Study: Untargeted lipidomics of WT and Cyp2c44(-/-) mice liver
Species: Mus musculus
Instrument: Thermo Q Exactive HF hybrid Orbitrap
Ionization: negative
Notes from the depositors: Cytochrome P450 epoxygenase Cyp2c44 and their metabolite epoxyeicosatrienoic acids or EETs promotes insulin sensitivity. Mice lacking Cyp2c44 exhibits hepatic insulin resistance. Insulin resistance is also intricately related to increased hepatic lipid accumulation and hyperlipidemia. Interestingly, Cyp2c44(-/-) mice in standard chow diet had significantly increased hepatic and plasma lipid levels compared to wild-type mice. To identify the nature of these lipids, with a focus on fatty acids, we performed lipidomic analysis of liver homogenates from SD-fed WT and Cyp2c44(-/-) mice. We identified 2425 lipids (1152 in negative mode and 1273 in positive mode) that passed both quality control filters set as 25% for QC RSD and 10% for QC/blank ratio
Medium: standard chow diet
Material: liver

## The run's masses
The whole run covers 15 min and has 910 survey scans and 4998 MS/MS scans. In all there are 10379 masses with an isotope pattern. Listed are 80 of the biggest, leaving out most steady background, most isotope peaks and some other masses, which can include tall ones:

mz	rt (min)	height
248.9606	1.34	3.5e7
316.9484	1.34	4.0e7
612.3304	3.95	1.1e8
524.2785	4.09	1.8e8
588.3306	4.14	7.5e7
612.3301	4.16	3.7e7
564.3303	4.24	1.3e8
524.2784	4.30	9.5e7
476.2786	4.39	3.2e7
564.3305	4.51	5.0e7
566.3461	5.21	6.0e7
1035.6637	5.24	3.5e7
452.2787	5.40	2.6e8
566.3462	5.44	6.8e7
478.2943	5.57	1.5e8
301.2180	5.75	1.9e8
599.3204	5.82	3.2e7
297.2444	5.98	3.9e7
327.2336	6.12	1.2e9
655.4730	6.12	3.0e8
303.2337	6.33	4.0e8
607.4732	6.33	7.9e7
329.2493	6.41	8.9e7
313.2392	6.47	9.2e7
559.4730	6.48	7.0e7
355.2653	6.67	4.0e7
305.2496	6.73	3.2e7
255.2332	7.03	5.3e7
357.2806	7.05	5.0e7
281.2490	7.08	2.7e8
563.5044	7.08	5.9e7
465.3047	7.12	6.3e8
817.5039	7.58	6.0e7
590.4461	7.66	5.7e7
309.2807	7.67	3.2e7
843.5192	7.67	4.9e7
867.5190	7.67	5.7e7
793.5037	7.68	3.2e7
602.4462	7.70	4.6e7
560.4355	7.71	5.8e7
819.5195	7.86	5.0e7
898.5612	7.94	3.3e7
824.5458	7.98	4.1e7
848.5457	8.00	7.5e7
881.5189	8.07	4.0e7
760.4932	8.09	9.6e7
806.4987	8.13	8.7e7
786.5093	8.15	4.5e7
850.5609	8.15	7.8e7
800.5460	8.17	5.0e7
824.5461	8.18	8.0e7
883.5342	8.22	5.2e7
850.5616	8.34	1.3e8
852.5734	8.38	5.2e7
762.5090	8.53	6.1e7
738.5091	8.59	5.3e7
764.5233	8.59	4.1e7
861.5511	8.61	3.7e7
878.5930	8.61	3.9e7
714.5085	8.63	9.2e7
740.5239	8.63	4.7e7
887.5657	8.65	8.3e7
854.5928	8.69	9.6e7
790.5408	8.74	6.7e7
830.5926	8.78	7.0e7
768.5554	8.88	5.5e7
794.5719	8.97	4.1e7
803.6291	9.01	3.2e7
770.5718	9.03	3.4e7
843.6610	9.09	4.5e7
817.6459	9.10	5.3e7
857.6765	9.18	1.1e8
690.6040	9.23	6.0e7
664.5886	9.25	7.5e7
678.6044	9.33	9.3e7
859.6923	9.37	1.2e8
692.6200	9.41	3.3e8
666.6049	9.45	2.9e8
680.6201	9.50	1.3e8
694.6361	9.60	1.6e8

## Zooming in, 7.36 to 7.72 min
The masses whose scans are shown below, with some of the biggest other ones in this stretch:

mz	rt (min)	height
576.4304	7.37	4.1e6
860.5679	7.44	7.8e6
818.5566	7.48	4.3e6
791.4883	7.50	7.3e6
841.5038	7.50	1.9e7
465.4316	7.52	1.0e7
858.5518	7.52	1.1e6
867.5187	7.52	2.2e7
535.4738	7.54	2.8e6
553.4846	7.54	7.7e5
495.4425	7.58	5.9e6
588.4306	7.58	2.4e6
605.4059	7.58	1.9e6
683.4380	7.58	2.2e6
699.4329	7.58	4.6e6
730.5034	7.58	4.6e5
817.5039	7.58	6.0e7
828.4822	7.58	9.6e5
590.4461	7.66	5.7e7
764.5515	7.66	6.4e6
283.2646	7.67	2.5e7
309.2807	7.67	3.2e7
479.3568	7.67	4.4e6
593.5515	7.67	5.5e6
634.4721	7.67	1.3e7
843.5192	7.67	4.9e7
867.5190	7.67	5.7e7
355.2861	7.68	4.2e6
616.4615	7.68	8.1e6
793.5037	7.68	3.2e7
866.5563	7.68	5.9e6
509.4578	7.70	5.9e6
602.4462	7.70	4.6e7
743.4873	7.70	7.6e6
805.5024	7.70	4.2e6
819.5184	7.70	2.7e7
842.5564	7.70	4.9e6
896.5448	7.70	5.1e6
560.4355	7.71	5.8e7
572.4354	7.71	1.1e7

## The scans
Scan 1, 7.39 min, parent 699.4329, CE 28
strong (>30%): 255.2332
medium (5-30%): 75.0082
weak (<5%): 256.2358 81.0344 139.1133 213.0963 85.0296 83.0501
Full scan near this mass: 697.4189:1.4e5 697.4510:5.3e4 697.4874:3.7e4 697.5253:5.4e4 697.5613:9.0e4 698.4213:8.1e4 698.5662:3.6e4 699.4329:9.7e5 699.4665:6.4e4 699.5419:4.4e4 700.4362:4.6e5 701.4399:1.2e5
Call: Best ion formula, uncertain: C37H63O12-.
Fragment ions: 75.0082: C2H3O3- | 255.2332: C16H31O2-

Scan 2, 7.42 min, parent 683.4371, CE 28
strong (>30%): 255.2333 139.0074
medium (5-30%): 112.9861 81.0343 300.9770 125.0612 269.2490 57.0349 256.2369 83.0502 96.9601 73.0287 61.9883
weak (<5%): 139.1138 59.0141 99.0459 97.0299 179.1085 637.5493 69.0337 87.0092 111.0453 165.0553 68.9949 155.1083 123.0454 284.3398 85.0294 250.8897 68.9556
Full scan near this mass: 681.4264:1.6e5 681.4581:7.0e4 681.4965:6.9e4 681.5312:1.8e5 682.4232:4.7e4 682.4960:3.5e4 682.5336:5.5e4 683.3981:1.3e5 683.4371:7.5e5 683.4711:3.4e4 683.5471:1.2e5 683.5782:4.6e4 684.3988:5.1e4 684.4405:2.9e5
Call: Low-mass fragments fit 125.0612 C7H9O2-, 83.0502 C5H7O-, 81.0343 C5H5O-, 57.0349 C3H5O-.

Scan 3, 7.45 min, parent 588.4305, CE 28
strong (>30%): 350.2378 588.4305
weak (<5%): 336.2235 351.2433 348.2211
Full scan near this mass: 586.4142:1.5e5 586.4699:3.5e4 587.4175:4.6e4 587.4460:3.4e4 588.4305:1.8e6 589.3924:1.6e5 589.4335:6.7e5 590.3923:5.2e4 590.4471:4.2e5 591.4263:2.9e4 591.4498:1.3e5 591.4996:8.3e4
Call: Ion C32H62NO6S-, likely [M-H]- of C32H63NO6S; structure open. Class: Fatty Acyls.
Fragment ions: 350.2378: C17H36NO4S- | 588.4305: precursor

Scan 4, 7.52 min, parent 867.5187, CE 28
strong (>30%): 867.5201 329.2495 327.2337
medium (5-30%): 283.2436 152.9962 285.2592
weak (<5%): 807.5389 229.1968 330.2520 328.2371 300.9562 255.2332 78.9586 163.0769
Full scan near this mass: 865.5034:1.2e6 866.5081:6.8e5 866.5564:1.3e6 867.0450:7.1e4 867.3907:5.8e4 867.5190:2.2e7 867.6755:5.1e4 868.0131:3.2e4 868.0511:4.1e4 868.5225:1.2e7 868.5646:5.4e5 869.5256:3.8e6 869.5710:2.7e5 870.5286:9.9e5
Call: PG 22:5_22:6, C50H77O10P, [M-H]-; phosphatidylglycerol (or its isomer BMP) by its class-specific fragments.
Fragment ions: 152.9962: C3H6O5P- | 229.1968: C17H25- | 283.2436: C21H31- | 285.2592: C21H33- | 327.2337: C22H31O2- | 329.2495: C22H33O2- | 867.5201: precursor

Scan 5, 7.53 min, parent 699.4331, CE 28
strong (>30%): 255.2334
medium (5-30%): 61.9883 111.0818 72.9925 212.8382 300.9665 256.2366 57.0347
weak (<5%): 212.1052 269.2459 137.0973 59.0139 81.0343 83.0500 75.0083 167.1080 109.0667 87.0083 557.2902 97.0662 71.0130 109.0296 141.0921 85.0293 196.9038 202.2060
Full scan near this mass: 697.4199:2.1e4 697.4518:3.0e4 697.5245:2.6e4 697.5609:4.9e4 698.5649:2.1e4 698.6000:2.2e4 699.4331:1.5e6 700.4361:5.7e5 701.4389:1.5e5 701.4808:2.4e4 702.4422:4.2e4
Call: Low-mass fragments fit 111.0818 C7H11O-, 57.0347 C3H5O-.

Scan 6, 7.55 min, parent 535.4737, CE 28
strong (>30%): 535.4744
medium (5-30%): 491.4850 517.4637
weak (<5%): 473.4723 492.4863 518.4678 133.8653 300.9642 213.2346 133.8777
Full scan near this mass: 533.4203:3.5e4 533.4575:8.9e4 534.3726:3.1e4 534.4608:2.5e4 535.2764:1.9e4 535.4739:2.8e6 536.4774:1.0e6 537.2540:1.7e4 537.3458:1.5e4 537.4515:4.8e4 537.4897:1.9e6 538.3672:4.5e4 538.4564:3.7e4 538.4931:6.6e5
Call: The ion is C34H63O4-. Class: Fatty Acyls.
Fragment ions: 473.4723: C33H61O- loss of CH2O3 | 491.4850: C33H63O2- loss of CO2 | 517.4637: C34H61O3- loss of H2O | 535.4744: precursor

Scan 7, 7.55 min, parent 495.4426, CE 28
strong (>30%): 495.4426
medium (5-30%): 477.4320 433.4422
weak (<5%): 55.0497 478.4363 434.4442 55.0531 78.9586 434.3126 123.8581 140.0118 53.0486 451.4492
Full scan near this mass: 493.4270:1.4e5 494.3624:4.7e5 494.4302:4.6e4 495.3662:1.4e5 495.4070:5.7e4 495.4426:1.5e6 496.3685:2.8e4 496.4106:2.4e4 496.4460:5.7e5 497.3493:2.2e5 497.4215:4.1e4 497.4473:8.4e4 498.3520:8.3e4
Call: Ion C31H59O4-, likely [M-H]- of C31H60O4; structure open. Class: Fatty Acyls.
Fragment ions: 433.4422: C30H57O- loss of CH2O3 | 477.4320: C31H57O3- loss of H2O | 495.4426: precursor

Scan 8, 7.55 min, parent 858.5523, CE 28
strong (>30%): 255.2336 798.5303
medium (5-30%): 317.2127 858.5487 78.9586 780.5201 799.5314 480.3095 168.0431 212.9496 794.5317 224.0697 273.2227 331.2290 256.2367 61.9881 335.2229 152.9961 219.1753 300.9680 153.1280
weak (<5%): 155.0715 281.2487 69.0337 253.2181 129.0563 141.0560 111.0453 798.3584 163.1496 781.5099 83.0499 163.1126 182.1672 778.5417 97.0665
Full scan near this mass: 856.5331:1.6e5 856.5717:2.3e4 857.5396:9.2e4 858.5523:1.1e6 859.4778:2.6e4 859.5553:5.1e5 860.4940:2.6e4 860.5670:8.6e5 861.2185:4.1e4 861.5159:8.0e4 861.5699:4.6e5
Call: Probably PC 36:4;O2, C44H80NO10P, as [M+HCOO]-.
Fragment ions: 78.9586: O3P- | 152.9961: C3H6O5P- | 153.1280: C10H17O- | 155.0715: C8H11O3- | 168.0431: C4H11NO4P- | 219.1753: C15H23O- | 224.0697: C7H15NO5P- | 253.2181: C16H29O2- | 255.2336: C16H31O2- | 273.2227: C19H29O- | 281.2487: C18H33O2- | 317.2127: C20H29O3- | 331.2290: C21H31O3- | 335.2229: C20H31O4- | 480.3095: C23H47NO7P- | 780.5201: C43H75NO9P- loss of C2H6O3 | 798.5303: C43H77NO10P- loss of C2H4O2 | 858.5487: precursor

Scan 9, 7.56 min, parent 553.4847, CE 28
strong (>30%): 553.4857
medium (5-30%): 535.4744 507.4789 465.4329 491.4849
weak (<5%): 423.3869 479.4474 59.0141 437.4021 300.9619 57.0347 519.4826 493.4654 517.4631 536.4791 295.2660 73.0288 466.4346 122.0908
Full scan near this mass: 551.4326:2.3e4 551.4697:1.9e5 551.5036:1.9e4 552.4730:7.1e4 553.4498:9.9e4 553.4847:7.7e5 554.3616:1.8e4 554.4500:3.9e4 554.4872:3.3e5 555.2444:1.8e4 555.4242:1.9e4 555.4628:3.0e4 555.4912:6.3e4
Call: The ion is C34H65O5-. Class: Fatty Acyls.
Fragment ions: 57.0347: C3H5O- | 59.0141: C2H3O2- | 73.0288: C3H5O2- | 437.4021: C28H53O3- | 465.4329: C30H57O3- loss of C4H8O2 | 479.4474: C31H59O3- loss of C3H6O2 | 491.4849: C33H63O2- loss of CH2O3 | 507.4789: C33H63O3- loss of CH2O2 | 517.4631: C34H61O3- loss of 2 H2O | 535.4744: C34H63O4- loss of H2O | 553.4857: precursor

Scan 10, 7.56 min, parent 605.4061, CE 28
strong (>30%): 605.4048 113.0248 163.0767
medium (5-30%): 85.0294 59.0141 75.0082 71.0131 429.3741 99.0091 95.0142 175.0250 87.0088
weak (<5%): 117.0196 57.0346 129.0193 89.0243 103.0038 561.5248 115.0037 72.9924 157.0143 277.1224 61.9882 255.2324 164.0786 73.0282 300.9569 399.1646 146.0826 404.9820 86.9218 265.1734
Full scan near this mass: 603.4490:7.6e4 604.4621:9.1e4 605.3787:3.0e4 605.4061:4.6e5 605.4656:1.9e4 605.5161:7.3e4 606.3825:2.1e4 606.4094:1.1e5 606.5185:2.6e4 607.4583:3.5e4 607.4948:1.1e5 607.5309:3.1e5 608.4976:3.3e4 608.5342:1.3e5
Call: Ion C35H57O8-, likely [M-H]- of C35H58O8; structure open.
Fragment ions: 57.0346: C3H5O- | 59.0141: C2H3O2- | 71.0131: C3H3O2- | 72.9924: C2HO3- | 75.0082: C2H3O3- | 85.0294: C4H5O2- | 87.0088: C3H3O3- | 89.0243: C3H5O3- | 95.0142: C5H3O2- | 99.0091: C4H3O3- | 103.0038: C3H3O4- | 113.0248: C5H5O3- | 115.0037: C4H3O4- | 117.0196: C4H5O4- | 129.0193: C5H5O4- | 157.0143: C6H5O5- | 163.0767: C10H11O2- | 175.0250: C6H7O6- | 429.3741: C29H49O2- | 605.4048: precursor
Candidates for C35H58O8 [M-H]-, with the chance of each: Cc1c(C)c2c(c(C)c1OC1OC(C(=O)O)C(O)C(O)C1O)CCC(C)(CCCC(C)CCCC(C)CCCC(C)C)O2 (in silico) 19% | none of these 81%

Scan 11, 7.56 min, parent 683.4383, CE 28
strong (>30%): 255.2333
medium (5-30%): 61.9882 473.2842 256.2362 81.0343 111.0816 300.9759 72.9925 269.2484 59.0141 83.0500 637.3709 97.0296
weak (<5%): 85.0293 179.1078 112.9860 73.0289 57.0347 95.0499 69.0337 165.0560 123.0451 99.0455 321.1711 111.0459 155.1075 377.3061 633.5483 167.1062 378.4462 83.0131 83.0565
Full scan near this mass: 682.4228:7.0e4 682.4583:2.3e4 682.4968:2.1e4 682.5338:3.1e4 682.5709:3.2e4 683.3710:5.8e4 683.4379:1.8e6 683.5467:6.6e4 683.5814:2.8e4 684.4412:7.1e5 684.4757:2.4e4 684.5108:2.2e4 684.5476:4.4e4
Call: Low-mass fragments fit 111.0816 C7H11O-, 97.0296 C5H5O2-, 83.0500 C5H7O-, 59.0141 C2H3O2-.

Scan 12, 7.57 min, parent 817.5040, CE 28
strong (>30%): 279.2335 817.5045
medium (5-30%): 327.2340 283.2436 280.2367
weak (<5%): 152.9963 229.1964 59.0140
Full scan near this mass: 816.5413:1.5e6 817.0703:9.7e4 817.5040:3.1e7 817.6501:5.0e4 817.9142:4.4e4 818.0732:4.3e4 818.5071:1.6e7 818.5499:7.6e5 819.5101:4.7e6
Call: The fragments point to phosphatidylglycerol (or its isomer BMP): PG 18:2_22:6, C46H75O10P, [M-H]-.
Fragment ions: 152.9963: C3H6O5P- | 279.2335: C18H31O2- | 283.2436: C21H31- | 327.2340: C22H31O2- | 817.5045: precursor

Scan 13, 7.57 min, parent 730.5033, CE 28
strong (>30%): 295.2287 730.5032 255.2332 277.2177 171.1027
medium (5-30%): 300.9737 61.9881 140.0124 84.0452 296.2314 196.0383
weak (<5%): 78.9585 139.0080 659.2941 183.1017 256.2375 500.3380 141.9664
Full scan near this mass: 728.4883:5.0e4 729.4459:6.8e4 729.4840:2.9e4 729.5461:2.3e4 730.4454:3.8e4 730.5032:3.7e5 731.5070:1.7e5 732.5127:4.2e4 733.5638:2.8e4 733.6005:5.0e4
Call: The ion is C39H73NO9P-. Class: Glycerophospholipids.
Fragment ions: 78.9585: O3P- | 84.0452: C4H6NO- | 140.0124: C2H7NO4P- | 171.1027: C9H15O3- | 196.0383: C5H11NO5P- | 255.2332: C16H31O2- | 277.2177: C18H29O2- | 295.2287: C18H31O3- | 730.5032: precursor

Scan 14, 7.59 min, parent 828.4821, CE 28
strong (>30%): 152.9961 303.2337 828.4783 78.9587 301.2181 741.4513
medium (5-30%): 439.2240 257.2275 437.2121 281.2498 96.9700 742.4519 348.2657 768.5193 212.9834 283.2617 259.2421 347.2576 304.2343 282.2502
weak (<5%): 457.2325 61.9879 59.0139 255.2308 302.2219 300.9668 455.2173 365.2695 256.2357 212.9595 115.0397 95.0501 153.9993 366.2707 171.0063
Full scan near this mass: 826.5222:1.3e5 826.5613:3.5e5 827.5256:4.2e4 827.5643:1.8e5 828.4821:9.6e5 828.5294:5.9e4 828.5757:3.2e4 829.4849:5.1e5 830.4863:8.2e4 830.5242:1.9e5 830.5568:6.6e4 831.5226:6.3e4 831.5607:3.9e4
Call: phosphatidylserine; PS 20:4_20:5; C46H72NO10P; [M-H]-.
Fragment ions: 59.0139: C2H3O2- | 78.9587: O3P- | 96.9700: H2O4P- | 152.9961: C3H6O5P- | 257.2275: C19H29- | 281.2498: C18H33O2- | 301.2181: C20H29O2- | 303.2337: C20H31O2- | 741.4513: C43H66O8P- loss of C3H5NO2 | 828.4783: precursor

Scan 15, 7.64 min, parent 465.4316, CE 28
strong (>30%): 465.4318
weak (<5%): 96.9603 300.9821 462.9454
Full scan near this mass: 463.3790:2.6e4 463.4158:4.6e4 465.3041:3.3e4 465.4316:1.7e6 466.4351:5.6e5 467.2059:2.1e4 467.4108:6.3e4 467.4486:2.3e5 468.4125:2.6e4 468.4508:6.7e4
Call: Best ion formula, uncertain: C30H57O3-. May be an in-source fragment.

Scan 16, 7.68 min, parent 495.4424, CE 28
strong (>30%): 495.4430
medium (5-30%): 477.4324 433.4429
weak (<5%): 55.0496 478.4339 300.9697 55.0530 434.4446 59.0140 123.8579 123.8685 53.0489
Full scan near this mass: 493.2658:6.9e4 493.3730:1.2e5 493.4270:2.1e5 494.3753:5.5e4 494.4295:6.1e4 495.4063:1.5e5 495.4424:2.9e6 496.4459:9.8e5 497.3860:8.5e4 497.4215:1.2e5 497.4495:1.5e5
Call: Ion C31H59O4-, likely [M-H]- of C31H60O4; structure open. Class: Fatty Acyls.
Fragment ions: 433.4429: C30H57O- loss of CH2O3 | 477.4324: C31H57O3- loss of H2O | 495.4430: precursor

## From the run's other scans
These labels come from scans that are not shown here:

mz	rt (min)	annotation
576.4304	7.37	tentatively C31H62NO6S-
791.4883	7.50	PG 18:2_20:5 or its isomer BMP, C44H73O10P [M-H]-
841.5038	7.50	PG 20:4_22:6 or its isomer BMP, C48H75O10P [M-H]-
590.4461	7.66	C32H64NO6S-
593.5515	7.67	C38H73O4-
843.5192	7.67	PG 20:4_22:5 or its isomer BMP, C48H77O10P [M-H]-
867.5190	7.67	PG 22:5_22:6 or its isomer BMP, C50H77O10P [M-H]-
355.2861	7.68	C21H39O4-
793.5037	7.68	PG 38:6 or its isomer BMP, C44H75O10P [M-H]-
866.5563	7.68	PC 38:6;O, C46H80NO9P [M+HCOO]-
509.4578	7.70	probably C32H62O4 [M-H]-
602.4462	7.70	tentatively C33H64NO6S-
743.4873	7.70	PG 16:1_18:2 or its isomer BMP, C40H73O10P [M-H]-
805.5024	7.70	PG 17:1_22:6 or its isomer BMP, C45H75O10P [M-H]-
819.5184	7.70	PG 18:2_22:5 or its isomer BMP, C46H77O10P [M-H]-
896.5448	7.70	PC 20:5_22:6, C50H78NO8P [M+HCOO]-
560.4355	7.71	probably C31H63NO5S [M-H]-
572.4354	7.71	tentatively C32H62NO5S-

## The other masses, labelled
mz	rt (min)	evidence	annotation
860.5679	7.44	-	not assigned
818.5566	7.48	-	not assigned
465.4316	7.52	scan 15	tentatively C30H57O3-
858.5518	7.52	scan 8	likely PC 36:4;O2, C44H80NO10P [M+HCOO]-
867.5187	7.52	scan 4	PG 22:5_22:6 or its isomer BMP, C50H77O10P [M-H]-
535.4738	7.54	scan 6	C34H63O4-
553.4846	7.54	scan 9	C34H65O5-
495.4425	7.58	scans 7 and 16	probably C31H60O4 [M-H]-
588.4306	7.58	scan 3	probably C32H63NO6S [M-H]-
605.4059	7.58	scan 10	probably C35H58O8 [M-H]-
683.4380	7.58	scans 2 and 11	not assigned
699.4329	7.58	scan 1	tentatively C37H63O12-
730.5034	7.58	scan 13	C39H73NO9P-
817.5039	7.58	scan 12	PG 18:2_22:6 or its isomer BMP, C46H75O10P [M-H]-
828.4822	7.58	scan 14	PS 20:4_20:5, C46H72NO10P [M-H]-
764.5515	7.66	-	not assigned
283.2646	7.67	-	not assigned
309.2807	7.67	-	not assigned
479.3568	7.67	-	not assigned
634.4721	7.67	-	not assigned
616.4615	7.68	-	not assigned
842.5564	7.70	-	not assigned